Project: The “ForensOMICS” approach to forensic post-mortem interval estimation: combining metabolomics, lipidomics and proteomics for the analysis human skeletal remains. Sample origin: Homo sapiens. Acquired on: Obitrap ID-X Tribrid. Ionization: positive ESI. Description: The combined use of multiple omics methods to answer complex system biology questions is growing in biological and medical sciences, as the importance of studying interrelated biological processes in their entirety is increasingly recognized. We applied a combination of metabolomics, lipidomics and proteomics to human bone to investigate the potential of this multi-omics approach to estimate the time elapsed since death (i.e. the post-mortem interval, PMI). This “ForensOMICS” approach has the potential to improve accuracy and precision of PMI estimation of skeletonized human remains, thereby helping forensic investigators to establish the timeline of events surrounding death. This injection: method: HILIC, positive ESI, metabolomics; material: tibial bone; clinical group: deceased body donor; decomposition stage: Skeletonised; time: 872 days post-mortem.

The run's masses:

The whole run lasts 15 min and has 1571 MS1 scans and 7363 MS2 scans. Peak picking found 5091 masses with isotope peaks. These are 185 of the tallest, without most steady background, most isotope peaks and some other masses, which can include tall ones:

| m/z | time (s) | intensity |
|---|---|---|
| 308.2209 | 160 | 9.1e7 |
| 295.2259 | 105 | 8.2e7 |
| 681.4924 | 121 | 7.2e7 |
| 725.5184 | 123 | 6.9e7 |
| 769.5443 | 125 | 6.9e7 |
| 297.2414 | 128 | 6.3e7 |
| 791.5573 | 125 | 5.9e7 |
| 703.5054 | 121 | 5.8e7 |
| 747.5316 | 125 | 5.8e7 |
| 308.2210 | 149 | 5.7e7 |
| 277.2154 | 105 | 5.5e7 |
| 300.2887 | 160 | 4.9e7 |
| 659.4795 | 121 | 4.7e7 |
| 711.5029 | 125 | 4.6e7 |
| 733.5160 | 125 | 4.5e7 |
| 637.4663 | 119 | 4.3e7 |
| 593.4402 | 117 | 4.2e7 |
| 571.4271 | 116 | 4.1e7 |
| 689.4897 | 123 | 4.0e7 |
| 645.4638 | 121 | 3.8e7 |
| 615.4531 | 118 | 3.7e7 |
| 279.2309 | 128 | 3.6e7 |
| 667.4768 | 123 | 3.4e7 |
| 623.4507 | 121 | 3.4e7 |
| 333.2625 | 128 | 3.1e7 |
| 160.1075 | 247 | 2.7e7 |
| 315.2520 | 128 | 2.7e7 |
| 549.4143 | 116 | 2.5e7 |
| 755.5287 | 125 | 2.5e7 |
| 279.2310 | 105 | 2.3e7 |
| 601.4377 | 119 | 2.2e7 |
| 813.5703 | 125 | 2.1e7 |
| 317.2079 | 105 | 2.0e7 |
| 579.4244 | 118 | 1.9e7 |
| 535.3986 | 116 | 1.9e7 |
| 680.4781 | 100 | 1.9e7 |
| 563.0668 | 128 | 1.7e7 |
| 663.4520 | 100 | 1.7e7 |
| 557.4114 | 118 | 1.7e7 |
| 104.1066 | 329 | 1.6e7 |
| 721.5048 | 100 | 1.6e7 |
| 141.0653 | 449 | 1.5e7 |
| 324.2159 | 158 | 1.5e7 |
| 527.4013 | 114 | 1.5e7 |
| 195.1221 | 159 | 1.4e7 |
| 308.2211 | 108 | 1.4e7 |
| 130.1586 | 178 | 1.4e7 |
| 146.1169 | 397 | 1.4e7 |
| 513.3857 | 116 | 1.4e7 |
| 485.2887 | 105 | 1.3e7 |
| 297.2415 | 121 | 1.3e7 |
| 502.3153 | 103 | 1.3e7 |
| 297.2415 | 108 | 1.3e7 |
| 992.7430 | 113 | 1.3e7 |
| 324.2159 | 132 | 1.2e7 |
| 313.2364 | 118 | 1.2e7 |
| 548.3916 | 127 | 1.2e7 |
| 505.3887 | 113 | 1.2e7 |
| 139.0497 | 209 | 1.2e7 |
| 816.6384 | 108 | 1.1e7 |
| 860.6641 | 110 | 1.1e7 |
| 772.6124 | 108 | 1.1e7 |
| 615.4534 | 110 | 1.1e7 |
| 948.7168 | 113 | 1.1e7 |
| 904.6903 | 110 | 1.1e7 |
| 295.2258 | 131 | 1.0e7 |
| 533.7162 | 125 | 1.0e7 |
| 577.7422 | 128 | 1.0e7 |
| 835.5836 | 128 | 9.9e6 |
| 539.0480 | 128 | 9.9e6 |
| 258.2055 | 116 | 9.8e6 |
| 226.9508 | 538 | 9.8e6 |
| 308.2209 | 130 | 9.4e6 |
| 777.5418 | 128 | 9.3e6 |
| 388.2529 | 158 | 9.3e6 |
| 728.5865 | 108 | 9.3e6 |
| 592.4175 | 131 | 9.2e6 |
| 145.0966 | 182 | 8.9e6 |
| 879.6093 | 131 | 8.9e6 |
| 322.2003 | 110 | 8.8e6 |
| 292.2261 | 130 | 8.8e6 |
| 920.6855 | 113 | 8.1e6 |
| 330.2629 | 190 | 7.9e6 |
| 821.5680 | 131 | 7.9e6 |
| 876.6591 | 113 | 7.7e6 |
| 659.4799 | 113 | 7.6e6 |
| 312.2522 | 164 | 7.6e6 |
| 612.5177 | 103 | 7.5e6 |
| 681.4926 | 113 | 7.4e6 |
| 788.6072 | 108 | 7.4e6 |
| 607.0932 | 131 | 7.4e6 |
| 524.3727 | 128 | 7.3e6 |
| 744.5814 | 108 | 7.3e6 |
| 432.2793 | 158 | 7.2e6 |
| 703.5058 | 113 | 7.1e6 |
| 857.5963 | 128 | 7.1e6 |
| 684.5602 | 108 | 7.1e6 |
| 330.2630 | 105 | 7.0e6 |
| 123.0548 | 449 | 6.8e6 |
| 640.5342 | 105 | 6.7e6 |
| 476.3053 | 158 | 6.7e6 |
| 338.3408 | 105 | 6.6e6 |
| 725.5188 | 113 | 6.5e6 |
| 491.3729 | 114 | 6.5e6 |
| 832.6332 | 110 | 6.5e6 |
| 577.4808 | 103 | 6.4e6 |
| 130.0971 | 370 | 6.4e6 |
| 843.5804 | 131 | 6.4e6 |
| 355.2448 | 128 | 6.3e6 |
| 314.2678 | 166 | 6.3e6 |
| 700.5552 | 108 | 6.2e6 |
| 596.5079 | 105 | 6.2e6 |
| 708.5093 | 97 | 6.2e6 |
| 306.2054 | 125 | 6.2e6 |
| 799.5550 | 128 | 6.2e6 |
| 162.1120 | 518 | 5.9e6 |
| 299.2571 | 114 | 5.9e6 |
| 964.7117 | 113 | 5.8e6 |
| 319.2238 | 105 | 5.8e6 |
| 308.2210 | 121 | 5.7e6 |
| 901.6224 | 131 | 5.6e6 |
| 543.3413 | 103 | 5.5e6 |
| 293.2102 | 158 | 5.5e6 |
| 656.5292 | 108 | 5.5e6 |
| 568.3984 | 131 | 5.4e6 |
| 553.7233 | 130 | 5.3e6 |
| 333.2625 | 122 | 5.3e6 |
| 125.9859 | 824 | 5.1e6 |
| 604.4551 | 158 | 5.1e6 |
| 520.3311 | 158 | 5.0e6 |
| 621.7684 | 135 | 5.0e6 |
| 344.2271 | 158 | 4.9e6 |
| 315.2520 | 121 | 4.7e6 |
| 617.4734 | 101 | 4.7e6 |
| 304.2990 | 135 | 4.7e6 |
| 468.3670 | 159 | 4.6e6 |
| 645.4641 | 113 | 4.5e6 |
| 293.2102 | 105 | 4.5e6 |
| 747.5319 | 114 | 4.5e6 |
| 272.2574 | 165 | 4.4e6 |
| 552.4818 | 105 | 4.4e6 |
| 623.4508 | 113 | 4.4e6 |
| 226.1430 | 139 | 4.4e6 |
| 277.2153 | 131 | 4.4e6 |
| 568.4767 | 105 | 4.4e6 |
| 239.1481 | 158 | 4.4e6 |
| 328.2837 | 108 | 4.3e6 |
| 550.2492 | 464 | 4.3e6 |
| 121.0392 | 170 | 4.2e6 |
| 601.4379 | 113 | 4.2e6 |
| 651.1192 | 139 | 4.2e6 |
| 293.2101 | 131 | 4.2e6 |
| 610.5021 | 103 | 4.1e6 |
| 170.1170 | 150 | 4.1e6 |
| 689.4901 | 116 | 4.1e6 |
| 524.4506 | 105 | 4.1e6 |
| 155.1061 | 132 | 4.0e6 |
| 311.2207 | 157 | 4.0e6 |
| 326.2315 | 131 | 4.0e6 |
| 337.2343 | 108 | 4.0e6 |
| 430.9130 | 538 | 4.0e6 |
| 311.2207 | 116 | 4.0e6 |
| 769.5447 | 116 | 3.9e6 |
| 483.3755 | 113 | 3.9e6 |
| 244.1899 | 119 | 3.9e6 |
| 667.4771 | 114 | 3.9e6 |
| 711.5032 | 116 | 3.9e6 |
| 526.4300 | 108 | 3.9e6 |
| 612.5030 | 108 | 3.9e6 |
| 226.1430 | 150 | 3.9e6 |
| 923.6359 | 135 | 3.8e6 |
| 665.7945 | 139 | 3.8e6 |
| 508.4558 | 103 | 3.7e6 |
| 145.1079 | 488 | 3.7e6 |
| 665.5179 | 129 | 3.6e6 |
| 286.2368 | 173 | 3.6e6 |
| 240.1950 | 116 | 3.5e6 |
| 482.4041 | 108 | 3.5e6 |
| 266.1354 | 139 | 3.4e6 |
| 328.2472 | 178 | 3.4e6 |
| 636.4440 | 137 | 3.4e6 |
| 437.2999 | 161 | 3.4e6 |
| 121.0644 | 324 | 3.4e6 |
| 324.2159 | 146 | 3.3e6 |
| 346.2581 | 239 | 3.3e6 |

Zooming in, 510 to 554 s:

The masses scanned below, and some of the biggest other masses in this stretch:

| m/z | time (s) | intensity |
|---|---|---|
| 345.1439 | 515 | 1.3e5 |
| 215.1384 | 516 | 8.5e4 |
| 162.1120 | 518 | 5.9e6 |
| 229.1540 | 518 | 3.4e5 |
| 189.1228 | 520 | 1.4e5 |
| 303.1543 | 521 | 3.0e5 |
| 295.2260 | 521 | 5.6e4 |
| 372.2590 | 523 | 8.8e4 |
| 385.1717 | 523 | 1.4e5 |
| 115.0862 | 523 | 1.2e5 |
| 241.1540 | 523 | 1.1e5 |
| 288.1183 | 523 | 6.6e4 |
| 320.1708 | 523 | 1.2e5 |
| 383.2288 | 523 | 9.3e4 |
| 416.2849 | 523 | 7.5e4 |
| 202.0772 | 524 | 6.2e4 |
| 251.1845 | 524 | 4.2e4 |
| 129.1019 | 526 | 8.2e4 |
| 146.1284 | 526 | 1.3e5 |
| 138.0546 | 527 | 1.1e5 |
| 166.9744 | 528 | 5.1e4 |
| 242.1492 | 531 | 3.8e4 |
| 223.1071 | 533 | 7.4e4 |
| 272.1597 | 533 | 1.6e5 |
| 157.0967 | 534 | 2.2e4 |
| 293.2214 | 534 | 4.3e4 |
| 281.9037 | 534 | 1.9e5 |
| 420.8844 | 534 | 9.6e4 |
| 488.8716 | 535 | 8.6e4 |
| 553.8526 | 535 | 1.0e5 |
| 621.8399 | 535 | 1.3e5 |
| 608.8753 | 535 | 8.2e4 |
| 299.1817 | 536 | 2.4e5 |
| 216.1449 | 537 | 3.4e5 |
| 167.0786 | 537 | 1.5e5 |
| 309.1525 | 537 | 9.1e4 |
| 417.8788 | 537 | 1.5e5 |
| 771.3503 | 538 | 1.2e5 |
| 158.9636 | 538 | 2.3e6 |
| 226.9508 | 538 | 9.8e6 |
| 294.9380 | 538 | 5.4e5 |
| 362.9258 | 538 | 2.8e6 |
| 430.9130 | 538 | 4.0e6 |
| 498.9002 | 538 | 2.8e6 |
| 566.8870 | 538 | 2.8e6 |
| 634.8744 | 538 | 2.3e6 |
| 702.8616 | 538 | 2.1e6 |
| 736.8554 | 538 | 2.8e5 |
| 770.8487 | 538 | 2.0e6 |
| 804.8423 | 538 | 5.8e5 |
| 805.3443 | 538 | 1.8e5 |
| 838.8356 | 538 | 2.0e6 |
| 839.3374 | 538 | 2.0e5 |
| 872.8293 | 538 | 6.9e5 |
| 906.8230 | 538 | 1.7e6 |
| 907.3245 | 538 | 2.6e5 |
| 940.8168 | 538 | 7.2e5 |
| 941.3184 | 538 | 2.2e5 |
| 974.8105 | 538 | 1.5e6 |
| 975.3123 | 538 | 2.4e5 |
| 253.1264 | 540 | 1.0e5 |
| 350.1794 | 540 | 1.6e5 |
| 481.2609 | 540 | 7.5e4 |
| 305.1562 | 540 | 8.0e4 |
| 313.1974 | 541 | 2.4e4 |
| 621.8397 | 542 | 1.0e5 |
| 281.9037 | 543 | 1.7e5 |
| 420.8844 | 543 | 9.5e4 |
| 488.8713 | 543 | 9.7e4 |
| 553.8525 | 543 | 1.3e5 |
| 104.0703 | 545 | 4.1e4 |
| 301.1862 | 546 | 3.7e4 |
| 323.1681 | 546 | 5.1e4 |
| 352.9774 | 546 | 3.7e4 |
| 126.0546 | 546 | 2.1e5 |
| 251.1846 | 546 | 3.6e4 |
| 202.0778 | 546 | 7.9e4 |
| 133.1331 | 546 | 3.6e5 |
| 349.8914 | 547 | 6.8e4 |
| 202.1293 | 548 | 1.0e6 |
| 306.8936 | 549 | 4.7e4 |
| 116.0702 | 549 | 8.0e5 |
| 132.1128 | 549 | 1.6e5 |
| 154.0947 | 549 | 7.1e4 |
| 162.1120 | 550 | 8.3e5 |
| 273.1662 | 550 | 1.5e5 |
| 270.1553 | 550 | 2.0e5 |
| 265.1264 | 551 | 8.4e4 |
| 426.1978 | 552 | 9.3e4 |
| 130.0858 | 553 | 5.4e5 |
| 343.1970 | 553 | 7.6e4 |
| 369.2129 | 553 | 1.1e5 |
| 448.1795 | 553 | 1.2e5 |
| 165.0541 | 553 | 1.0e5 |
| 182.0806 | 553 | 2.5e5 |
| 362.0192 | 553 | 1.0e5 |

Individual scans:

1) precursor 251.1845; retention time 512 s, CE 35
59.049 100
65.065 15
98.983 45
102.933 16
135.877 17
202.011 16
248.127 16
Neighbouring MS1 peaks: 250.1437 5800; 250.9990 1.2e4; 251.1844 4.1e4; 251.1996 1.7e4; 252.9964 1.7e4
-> Best ion formula, uncertain: C12H27O5+. Some main peaks are unassigned, so the spectrum may be mixed.

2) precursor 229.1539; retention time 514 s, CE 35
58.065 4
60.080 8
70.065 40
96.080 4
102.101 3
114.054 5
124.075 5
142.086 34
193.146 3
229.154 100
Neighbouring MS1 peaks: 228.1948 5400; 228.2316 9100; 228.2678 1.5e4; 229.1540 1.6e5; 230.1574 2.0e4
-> Tentatively Tmap, CC(C(=O)N1CCCC1C(=O)[O-])[N+](C)(C)C (C11H21N2O3, [M]+). Confidence 0.69. Likely class: Carboxylic acids and derivatives.
Structure candidates for C11H20N2O3 [M]+, most likely first: Tmap, CC(C(=O)N1CCCC1C(=O)[O-])[N+](C)(C)C (69%) | something else (31%)
Peak formulas, by exact mass: 58.065 = C3H8N+ (C8H13NO3 lost) | 60.080 = C3H10N+ (C8H11NO3 lost) | 70.065 = C4H8N+ (C7H13NO3 lost) | 96.080 = C6H10N+ (C5H11NO3 lost) | 114.054 = C5H8NO2+ (C6H13NO lost) | 124.075 = C7H10NO+ (C4H11NO2 lost) | 142.086 = C7H12NO2+ (C4H9NO lost) | 229.154 = C11H21N2O3+ precursor

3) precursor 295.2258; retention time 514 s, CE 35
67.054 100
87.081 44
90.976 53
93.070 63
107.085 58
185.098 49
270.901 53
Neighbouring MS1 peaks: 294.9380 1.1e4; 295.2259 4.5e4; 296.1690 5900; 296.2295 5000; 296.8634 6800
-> Best ion formula, uncertain: C18H31O3+. Confidence 0.75.
Structure candidates for C18H30O3 [M+H]+, most likely first: CC12CCC3C4CCC(O)C(O)C4CCC3C1CCC2O (13%) | CCC(O)C1CC=CCC=CCCCCCCCC(=O)O1 (5%) | something else (82%)
Peak formulas, by exact mass: 67.054 = C5H7+ | 87.081 = C5H11O+ | 93.070 = C7H9+ | 107.085 = C8H11+ (C10H20O3 lost)

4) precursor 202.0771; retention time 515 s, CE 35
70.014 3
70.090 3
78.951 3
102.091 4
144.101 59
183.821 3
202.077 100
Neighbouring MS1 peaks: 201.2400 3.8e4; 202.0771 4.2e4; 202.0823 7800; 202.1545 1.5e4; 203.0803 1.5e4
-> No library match. Formula: undetermined.

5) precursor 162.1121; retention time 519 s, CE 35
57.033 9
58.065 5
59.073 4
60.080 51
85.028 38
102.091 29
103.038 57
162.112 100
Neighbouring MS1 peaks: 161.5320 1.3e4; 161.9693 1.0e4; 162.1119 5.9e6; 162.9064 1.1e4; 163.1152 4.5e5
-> Composition C7H16NO3+; not identified further. Confidence 1.00. Likely class: Organonitrogen compounds.
Peak formulas, by exact mass: 57.033 = C3H5O+ (C4H11NO2 lost) | 58.065 = C3H8N+ (C4H8O3 lost) | 60.080 = C3H10N+ (C4H6O3 lost) | 85.028 = C4H5O2+ | 102.091 = C5H12NO+ (C2H4O2 lost) | 103.038 = C4H7O3+ (C3H9N lost) | 162.112 = C7H16NO3+ precursor

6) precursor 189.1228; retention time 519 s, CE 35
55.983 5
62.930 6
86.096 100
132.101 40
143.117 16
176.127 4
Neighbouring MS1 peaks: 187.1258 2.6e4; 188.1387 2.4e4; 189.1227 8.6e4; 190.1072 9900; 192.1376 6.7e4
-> Likely formula C8H16N2O3 ([M+H]+, ion C8H17N2O3+). Confidence 0.97. Likely class: Carboxylic acids and derivatives.
Structure candidates for C8H16N2O3 [M+H]+, most likely first: Gly-Ile, CCC(C)C(NC(=O)CN)C(=O)O (15%) | Gly-Leu, CC(C)CC(NC(=O)CN)C(=O)O (12%) | something else (73%)
Peak formulas, by exact mass: 86.096 = C5H12N+ (C3H5NO3 lost) | 132.101 = C6H14NO2+ (C2H3NO lost) | 143.117 = C7H15N2O+ (CH2O2 lost)

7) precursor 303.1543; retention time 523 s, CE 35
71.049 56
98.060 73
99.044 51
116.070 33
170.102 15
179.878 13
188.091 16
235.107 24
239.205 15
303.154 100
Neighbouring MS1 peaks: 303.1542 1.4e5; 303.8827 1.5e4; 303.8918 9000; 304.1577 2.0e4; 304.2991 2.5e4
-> Tentatively Mycosporine glutaminol, COC1=C(NC(CO)CCC(N)=O)CC(O)(CO)CC1=O or a related isomer (C13H22N2O6, [M+H]+). Confidence 0.51.
Peak formulas, by exact mass: 71.049 = C4H7O+ | 98.060 = C5H8NO+ | 99.044 = C5H7O2+ | 116.070 = C5H10NO2+ (C8H13NO4 lost) | 188.091 = C8H14NO4+ (C5H9NO2 lost) | 235.107 = C12H15N2O3+ | 303.154 = C13H23N2O6+ precursor

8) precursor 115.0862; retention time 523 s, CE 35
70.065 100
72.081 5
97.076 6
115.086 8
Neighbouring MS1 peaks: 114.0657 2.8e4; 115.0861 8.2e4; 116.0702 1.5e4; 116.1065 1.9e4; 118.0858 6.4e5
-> Composition C5H11N2O+; not identified further. Confidence 1.00. Likely class: Carboxylic acids and derivatives.
Structure candidates, most likely first: 3-aminopiperidin-2-one, NC1CCCNC1=O as [M+H]+ (34%) | Ornithine, NCCCC(N)C(=O)O as [M+H-H2O]+ (28%) | prolinamide, NC(=O)C1CCCN1 as [M+H]+ (7%) | something else (31%)
Peak formulas, by exact mass: 70.065 = C4H8N+ (CH3NO lost) | 72.081 = C4H10N+ (HNCO lost) | 97.076 = C5H9N2+ (H2O lost) | 115.086 = C5H11N2O+ precursor

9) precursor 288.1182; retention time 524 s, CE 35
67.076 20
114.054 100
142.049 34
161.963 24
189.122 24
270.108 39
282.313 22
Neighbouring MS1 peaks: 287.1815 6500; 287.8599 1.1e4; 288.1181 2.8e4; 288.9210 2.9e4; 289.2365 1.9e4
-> Best ion formula, uncertain: C11H18N3O6+. Confidence 0.79.
Structure candidates, most likely first: O=C(O)C1CCC(=O)N1CN1C(=O)CCC1C(=O)O as [M+NH4]+ (7%) | CC(=O)C(=O)NC(C)C(=O)NCC(=O)NC(C)C(=O)O as [M+H]+ (in silico) (4%) | something else (89%)
Peak formulas, by exact mass: 114.054 = C5H8NO2+ (C6H10N2O4 lost) | 142.049 = C6H8NO3+ (C5H10N2O3 lost) | 189.122 = C8H17N2O3+ (C3HNO3 lost)

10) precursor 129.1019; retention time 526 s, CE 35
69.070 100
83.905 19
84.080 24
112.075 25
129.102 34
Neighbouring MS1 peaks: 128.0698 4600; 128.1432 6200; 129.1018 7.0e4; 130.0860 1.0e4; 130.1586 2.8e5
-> Likely formula C6H12N2O ([M+H]+, ion C6H13N2O+). Confidence 0.88.
Structure candidates for C6H12N2O [M+H]+, most likely first: piperidine-1-carboxamide, NC(=O)N1CCCCC1 (37%) | something else (63%)
Peak formulas, by exact mass: 69.070 = C5H9+ (CH4N2O lost) | 84.080 = C5H10N+ (CH3NO lost) | 112.075 = C6H10NO+ (NH3 lost) | 129.102 = C6H13N2O+ precursor

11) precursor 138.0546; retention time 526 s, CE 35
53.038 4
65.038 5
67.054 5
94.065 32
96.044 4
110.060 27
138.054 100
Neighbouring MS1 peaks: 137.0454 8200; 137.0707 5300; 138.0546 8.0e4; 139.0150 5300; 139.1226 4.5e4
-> Composition C7H8NO2+; not identified further. Confidence 1.00. Likely class: Pyridines and derivatives.
Peak formulas, by exact mass: 53.038 = C4H5+ (C3H3NO2 lost) | 65.038 = C5H5+ (C2H3NO2 lost) | 67.054 = C5H7+ (C2HNO2 lost) | 94.065 = C6H8N+ (CO2 lost) | 96.044 = C5H6NO+ (C2H2O lost) | 110.060 = C6H8NO+ (CO lost) | 138.054 = C7H8NO2+ precursor

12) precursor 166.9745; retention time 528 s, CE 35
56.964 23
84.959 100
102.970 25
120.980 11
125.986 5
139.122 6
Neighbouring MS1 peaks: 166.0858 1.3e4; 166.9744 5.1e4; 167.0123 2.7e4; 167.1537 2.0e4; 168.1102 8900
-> Likely inorganic or metal-containing ion. Confidence 0.80. The spectrum may be mixed.

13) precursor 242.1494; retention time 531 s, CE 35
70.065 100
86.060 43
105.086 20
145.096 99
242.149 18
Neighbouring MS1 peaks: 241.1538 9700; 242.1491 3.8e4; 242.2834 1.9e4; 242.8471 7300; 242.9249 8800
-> Likely formula C11H19N3O3 ([M+H]+, ion C11H20N3O3+). Confidence 0.99. Likely class: Carboxylic acids and derivatives.
Peak formulas, by exact mass: 70.065 = C4H8N+ (C7H12N2O3 lost) | 86.060 = C4H8NO+ (C7H12N2O2 lost) | 145.096 = C6H13N2O2+ (C5H7NO lost) | 242.149 = C11H20N3O3+ precursor

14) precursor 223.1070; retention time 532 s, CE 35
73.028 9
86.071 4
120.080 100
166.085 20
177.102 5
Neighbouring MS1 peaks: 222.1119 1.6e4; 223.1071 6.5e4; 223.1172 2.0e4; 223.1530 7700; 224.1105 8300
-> Glycyl-phenylalanine, NCC(=O)NC(Cc1ccccc1)C(=O)O or a close isomer (C11H14N2O3, [M+H]+). Confidence 0.91. Likely class: Carboxylic acids and derivatives.
Peak formulas, by exact mass: 73.028 = C3H5O2+ (C8H10N2O lost) | 120.080 = C8H10N+ (C3H5NO3 lost) | 166.085 = C9H12NO2+ (C2H3NO lost) | 177.102 = C10H13N2O+ (CH2O2 lost)

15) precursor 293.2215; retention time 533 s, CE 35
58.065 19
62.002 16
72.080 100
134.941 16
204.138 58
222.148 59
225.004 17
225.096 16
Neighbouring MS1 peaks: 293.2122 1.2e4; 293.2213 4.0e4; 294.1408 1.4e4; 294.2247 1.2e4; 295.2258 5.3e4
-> Best ion formula, uncertain: C17H29N2O2+. Confidence 0.81.
Peak formulas, by exact mass: 58.065 = C3H8N+ | 62.002 = C4N+ | 72.080 = C4H10N+ | 204.138 = C13H18NO+ (C4H11NO lost) | 222.148 = C13H20NO2+ (C4H9N lost)

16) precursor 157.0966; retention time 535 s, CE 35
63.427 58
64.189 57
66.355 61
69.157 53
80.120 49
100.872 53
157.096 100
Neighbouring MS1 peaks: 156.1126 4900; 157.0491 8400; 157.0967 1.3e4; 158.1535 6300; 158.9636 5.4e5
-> Composition C7H13N2O2+; not identified further. A better scan would help confirm this. Some main peaks are unassigned, so the spectrum may be mixed.

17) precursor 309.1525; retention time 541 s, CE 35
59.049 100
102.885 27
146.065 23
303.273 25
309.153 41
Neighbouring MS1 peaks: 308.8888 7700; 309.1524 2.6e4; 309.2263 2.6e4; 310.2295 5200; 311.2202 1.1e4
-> Likely formula C12H22N4O4 ([M+Na]+, ion C12H22N4NaO4+). A better scan would help confirm this. Confidence 0.79. The spectrum may be mixed.
Peak formulas, by exact mass: 59.049 = C3H7O+ | 309.153 = C12H22N4NaO4+ precursor

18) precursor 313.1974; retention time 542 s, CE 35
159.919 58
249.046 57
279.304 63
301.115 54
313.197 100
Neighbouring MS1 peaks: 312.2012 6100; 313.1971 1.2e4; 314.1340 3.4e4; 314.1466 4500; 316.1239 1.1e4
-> Composition C13H25N6O3+; not identified further. A better scan would help confirm this. Some main peaks are unassigned, so the spectrum may be mixed.

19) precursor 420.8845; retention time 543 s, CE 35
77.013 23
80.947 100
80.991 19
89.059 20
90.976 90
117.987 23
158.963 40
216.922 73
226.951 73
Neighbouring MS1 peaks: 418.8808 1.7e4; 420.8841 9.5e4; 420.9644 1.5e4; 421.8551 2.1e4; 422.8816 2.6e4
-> Likely inorganic or metal-containing ion. Confidence 0.80.

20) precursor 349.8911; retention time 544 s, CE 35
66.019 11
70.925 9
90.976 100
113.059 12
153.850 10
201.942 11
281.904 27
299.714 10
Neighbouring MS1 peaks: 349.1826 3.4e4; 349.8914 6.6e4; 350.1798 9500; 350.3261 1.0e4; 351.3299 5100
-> Likely inorganic or metal-containing ion. Confidence 0.65.

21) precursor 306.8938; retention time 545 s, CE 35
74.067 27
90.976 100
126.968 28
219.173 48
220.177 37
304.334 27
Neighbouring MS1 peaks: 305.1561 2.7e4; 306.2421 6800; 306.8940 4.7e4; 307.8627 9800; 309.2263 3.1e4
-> Likely inorganic or metal-containing ion. A better scan would help confirm this. Confidence 0.78.

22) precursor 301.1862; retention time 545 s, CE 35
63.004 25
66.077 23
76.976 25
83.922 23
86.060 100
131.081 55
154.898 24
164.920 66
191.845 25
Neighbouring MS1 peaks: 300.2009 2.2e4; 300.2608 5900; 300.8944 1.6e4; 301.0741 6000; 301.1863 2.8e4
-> Composition C13H25N4O4+; not identified further. A better scan would help confirm this. Some main peaks are unassigned, so the spectrum may be mixed.

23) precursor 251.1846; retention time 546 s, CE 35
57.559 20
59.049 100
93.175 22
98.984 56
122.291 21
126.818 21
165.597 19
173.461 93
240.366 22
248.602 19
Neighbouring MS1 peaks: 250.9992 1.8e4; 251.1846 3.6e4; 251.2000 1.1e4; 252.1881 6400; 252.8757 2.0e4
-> Best ion formula, uncertain: C12H27O5+. Some main peaks are unassigned, so the spectrum may be mixed. The spectrum may be mixed.

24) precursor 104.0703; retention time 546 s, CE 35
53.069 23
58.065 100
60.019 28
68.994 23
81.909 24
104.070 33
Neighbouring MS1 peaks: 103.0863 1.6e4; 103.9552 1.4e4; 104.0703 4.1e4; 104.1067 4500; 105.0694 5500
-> Likely formula C4H9NO2 ([M+H]+, ion C4H10NO2+). Confidence 0.75. Likely class: Carboxylic acids and derivatives.
Structure candidates for C4H9NO2 [M+H]+, most likely first: N-Ethylglycine, CCNCC(=O)O (34%) | Dimethylglycine, CN(C)CC(=O)O (10%) | 3-amino-1-hydroxybutan-2-one, CC(N)C(=O)CO (6%) | Methyl L-alaninate, COC(=O)C(C)N (4%) | something else (46%)
Peak formulas, by exact mass: 58.065 = C3H8N+ (CH2O2 lost) | 104.070 = C4H10NO2+ precursor

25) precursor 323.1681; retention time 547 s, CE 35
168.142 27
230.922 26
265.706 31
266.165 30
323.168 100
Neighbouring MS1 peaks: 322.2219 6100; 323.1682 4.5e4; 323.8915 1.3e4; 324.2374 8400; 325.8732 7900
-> Composition C13H24N4NaO4+; not identified further. This ion alone may not settle the call. Some main peaks are unassigned, so the spectrum may be mixed.

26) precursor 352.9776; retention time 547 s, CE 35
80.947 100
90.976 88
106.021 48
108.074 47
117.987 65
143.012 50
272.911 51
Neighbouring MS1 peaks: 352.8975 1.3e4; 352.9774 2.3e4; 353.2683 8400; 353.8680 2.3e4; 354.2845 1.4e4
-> Likely inorganic or metal-containing ion. Confidence 0.65.

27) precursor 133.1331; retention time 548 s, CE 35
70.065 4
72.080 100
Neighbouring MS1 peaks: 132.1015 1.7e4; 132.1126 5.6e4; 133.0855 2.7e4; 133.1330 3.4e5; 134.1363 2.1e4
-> Likely formula C6H16N2O ([M+H]+, ion C6H17N2O+). Confidence 0.87. Likely class: Organonitrogen compounds.
Structure candidates for C6H16N2O [M+H]+, most likely first: 2-(dimethylamino)-N,N-dimethylethanamine oxide, CN(C)CC[N+](C)(C)[O-] (in silico) (6%) | 2-[2-(dimethylamino)ethoxy]ethanamine, CN(C)CCOCCN (5%) | something else (89%)
Peak formulas, by exact mass: 70.065 = C4H8N+ | 72.080 = C4H10N+ (C2H7NO lost)

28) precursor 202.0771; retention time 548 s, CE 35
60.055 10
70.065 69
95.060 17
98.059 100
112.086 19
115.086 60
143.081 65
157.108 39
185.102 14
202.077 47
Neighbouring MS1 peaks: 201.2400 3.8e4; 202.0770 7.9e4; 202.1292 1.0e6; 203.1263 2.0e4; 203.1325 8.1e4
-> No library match. Formula: undetermined. The spectrum may be mixed.

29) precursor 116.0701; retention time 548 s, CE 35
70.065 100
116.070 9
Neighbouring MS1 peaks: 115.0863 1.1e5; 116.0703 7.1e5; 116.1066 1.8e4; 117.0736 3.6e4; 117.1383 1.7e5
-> Likely Proline, O=C(O)C1CCCN1 (C5H9NO2, [M+H]+). Confidence 0.75. Likely class: Carboxylic acids and derivatives. A better scan would help confirm this.
Structure candidates for C5H9NO2 [M+H]+, most likely first: Proline, O=C(O)C1CCCN1 (75%) | 2-(prop-1-enylamino)acetic acid, CC=CNCC(=O)O (3%) | something else (22%)
Peak formulas, by exact mass: 70.065 = C4H8N+ pyrrolinium (proline/pyrrolidine immonium) | 116.070 = C5H10NO2+ precursor

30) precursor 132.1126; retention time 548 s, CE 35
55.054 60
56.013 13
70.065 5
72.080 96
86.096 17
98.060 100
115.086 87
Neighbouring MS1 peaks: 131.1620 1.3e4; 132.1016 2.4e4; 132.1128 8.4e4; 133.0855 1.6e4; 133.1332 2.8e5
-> Composition C5H14N3O+; not identified further. Confidence 1.00. Likely class: Carboximidic acids and derivatives.
Peak formulas, by exact mass: 55.054 = C4H7+ (CH7N3O lost) | 56.013 = C2H2NO+ | 70.065 = C4H8N+ (CH6N2O lost) | 72.080 = C4H10N+ (CH4N2O lost) | 115.086 = C5H11N2O+ (NH3 lost)

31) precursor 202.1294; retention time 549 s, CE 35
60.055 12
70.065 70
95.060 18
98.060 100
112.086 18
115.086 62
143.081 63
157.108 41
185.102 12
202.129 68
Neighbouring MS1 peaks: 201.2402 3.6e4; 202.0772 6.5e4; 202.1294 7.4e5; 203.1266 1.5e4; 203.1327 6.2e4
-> Likely formula C7H15N5O2 ([M+H]+, ion C7H16N5O2+). Confidence 0.99. Likely class: Carboxylic acids and derivatives.
Structure candidates for C7H15N5O2 [M+H]+, most likely first: NC(N)=NCCCC(N)C(=O)NC=O (in silico) (8%) | 5-(diaminomethylideneamino)-2-formamidopentanamide, NC(=O)C(CCCN=C(N)N)NC=O (in silico) (7%) | 2-(diaminomethylideneamino)-5-formamidopentanamide, NC(=O)C(CCCNC=O)N=C(N)N (3%) | something else (82%)
Peak formulas, by exact mass: 70.065 = C4H8N+ (C3H8N4O2 lost) | 95.060 = C5H7N2+ (C2H9N3O2 lost) | 98.060 = C5H8NO+ (C2H8N4O lost) | 112.086 = C5H10N3+ (C2H6N2O2 lost) | 115.086 = C5H11N2O+ (C2H5N3O lost) | 143.081 = C6H11N2O2+ (CH5N3 lost) | 157.108 = C6H13N4O+ (CH3NO lost) | 185.102 = C7H13N4O2+ (NH3 lost) | 202.129 = C7H16N5O2+ precursor

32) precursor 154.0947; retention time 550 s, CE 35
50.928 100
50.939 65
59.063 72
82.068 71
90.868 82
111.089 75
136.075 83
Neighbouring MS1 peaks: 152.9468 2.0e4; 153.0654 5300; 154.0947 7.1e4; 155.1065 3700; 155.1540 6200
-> Composition C5H13N3NaO+; not identified further. This ion alone may not settle the call. Some main peaks are unassigned, so the spectrum may be mixed.

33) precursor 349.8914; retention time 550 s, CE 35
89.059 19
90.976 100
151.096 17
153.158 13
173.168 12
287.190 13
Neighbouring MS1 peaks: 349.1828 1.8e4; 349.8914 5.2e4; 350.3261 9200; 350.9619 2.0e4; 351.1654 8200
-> Likely inorganic or metal-containing ion. A better scan would help confirm this. Confidence 0.78.

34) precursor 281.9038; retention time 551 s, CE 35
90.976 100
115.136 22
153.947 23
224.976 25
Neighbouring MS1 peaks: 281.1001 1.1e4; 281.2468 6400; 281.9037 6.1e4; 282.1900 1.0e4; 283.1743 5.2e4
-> Likely inorganic or metal-containing ion. Confidence 0.65.

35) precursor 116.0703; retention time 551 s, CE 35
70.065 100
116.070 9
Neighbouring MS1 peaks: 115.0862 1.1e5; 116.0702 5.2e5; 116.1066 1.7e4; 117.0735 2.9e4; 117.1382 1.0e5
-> Likely Proline, O=C(O)C1CCCN1 (C5H9NO2, [M+H]+). Confidence 0.75. Likely class: Carboxylic acids and derivatives. A better scan would help confirm this.
Structure candidates for C5H9NO2 [M+H]+, most likely first: Proline, O=C(O)C1CCCN1 (75%) | 2-(prop-1-enylamino)acetic acid, CC=CNCC(=O)O (3%) | something else (22%)
Peak formulas, by exact mass: 70.065 = C4H8N+ pyrrolinium (proline/pyrrolidine immonium) | 116.070 = C5H10NO2+ precursor

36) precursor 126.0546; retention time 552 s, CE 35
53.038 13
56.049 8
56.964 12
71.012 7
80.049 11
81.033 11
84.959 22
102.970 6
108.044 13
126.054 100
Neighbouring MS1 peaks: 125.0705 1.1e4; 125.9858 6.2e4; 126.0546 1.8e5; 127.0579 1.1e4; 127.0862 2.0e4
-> Composition C6H8NO2+; not identified further. May be an in-source fragment. Confidence 0.98.
Peak formulas, by exact mass: 53.038 = C4H5+ (C2H3NO2 lost) | 56.049 = C3H6N+ (C3H2O2 lost) | 71.012 = C3H3O2+ (C3H5N lost) | 80.049 = C5H6N+ (CH2O2 lost) | 81.033 = C5H5O+ (CH3NO lost) | 108.044 = C6H6NO+ (H2O lost) | 126.054 = C6H8NO2+ precursor

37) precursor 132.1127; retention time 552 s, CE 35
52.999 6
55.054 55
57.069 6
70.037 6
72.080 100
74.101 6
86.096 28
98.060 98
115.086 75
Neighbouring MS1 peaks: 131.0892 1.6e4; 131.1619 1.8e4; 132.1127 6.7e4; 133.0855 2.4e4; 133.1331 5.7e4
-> Tentatively N-carbamoylputrescine, NCCCCNC(N)=O (C5H13N3O, [M+H]+). Confidence 0.68. Likely class: Carboximidic acids and derivatives.
Structure candidates for C5H13N3O [M+H]+, most likely first: N-carbamoylputrescine, NCCCCNC(N)=O (68%) | something else (32%)
Peak formulas, by exact mass: 55.054 = C4H7+ (CH7N3O lost) | 57.069 = C4H9+ (CH5N3O lost) | 72.080 = C4H10N+ (CH4N2O lost) | 115.086 = C5H11N2O+ (NH3 lost)

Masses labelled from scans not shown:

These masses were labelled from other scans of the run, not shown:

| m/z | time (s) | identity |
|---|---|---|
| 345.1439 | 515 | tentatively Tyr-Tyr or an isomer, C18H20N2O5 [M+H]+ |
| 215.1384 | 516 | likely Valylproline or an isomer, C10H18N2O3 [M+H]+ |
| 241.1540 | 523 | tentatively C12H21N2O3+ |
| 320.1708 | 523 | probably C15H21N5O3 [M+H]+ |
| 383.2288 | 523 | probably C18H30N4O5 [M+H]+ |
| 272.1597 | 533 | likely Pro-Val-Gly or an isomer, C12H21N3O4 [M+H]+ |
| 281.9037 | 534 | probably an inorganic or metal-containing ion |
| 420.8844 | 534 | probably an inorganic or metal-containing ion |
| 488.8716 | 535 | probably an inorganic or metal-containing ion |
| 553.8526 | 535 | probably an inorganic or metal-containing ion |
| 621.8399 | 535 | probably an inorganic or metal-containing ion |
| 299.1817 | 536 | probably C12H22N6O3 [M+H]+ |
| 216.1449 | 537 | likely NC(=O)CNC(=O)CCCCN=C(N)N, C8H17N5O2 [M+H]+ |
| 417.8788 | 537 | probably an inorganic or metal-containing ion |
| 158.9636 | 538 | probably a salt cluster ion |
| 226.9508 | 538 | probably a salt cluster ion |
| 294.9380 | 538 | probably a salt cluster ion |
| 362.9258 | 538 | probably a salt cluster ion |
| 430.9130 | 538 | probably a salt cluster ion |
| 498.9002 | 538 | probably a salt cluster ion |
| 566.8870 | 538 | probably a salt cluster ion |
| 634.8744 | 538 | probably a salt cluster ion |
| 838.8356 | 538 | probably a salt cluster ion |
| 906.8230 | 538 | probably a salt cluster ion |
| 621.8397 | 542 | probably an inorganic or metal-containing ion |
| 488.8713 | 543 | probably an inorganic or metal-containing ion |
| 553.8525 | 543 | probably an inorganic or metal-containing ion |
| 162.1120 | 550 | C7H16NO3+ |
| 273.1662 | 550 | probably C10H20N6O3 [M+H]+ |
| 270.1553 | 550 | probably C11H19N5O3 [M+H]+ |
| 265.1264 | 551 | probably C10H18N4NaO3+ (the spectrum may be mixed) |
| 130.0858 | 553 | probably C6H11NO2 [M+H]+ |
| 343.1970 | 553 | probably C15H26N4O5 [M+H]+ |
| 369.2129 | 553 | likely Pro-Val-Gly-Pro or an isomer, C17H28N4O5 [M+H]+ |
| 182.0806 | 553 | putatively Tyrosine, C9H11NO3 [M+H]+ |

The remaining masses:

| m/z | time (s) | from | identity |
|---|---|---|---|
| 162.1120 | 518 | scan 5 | C7H16NO3+ |
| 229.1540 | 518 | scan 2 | tentatively Tmap, C11H21N2O3 [M]+ |
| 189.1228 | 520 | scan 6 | probably C8H16N2O3 [M+H]+ |
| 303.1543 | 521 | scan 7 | tentatively Mycosporine glutaminol or an isomer, C13H22N2O6 [M+H]+ |
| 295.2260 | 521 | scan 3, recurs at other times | tentatively C18H31O3+ (perhaps background, or a peak's tail) |
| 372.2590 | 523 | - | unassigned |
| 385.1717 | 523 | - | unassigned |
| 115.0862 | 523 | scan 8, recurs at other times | C5H11N2O+ (perhaps background, or a peak's tail) |
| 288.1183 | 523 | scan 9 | tentatively C11H18N3O6+ |
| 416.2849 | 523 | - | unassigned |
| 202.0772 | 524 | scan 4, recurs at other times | unassigned (perhaps background, or a peak's tail) |
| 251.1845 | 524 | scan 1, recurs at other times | tentatively C12H27O5+ (the spectrum may be mixed) (perhaps background, or a peak's tail) |
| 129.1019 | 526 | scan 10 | probably C6H12N2O [M+H]+ |
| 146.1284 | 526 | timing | probably [M+NH4]+ of the molecule that gives 129.1019 (C6H12N2O) |
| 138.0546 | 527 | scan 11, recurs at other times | C7H8NO2+ (perhaps background, or a peak's tail) |
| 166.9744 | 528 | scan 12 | probably an inorganic or metal-containing ion |
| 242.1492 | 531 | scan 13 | probably C11H19N3O3 [M+H]+ |
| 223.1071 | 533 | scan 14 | Glycyl-phenylalanine or an isomer, C11H14N2O3 [M+H]+ |
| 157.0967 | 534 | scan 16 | probably C7H13N2O2+ (the spectrum may be mixed) |
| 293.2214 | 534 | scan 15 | tentatively C17H29N2O2+ |
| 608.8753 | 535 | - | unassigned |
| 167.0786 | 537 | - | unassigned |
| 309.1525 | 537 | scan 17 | probably C12H22N4O4 [M+Na]+ (the spectrum may be mixed) |
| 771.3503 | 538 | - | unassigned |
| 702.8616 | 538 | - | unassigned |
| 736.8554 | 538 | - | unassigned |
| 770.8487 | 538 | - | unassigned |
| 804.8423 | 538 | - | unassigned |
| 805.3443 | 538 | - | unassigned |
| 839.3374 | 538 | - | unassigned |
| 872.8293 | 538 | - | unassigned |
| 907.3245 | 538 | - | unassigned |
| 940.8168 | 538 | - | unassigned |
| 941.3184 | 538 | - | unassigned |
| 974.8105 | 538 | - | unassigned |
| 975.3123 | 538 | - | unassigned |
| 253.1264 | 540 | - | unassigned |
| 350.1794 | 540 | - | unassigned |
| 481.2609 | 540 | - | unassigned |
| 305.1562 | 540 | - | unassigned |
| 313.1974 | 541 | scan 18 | probably C13H25N6O3+ (the spectrum may be mixed) |
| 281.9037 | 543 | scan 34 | probably an inorganic or metal-containing ion |
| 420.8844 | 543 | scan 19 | probably an inorganic or metal-containing ion |
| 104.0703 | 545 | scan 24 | probably C4H9NO2 [M+H]+ |
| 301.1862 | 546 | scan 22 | probably C13H25N4O4+ (the spectrum may be mixed) |
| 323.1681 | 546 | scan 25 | probably C13H24N4NaO4+ (the spectrum may be mixed) |
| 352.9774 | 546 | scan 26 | probably an inorganic or metal-containing ion |
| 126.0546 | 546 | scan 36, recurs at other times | C6H8NO2+ (perhaps background, or a peak's tail) |
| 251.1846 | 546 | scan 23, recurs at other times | tentatively C12H27O5+ (the spectrum may be mixed) (perhaps background, or a peak's tail) |
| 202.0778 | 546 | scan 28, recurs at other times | unassigned (perhaps background, or a peak's tail) |
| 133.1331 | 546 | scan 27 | probably C6H16N2O [M+H]+ |
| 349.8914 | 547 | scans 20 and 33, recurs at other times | probably an inorganic or metal-containing ion (perhaps background, or a peak's tail) |
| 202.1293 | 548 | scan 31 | probably C7H15N5O2 [M+H]+ |
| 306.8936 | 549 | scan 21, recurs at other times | probably an inorganic or metal-containing ion (perhaps background, or a peak's tail) |
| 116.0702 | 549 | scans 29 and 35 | likely Proline, C5H9NO2 [M+H]+ |
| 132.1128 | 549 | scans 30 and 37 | tentatively N-carbamoylputrescine, C5H13N3O [M+H]+ |
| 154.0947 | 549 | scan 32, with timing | probably [M+Na]+ of the molecule that gives 132.1128 (tentatively N-carbamoylputrescine) |
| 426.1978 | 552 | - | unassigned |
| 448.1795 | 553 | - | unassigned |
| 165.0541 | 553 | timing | probably [M+H-NH3]+ of the molecule that gives 182.0806 (putatively Tyrosine) |
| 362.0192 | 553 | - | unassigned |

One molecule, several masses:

- At 526 s, 2 masses probably come from one molecule, C6H12N2O: 129.1019 [M+H]+ and 146.1284 [M+NH4]+.
- At 549 s, 2 masses probably come from one molecule, tentatively N-carbamoylputrescine (C5H13N3O): 132.1128 [M+H]+ and 154.0947 [M+Na]+.
- At 553 s, 2 masses probably come from one molecule, putatively Tyrosine (C9H11NO3): 182.0806 [M+H]+ and 165.0541 [M+H-NH3]+.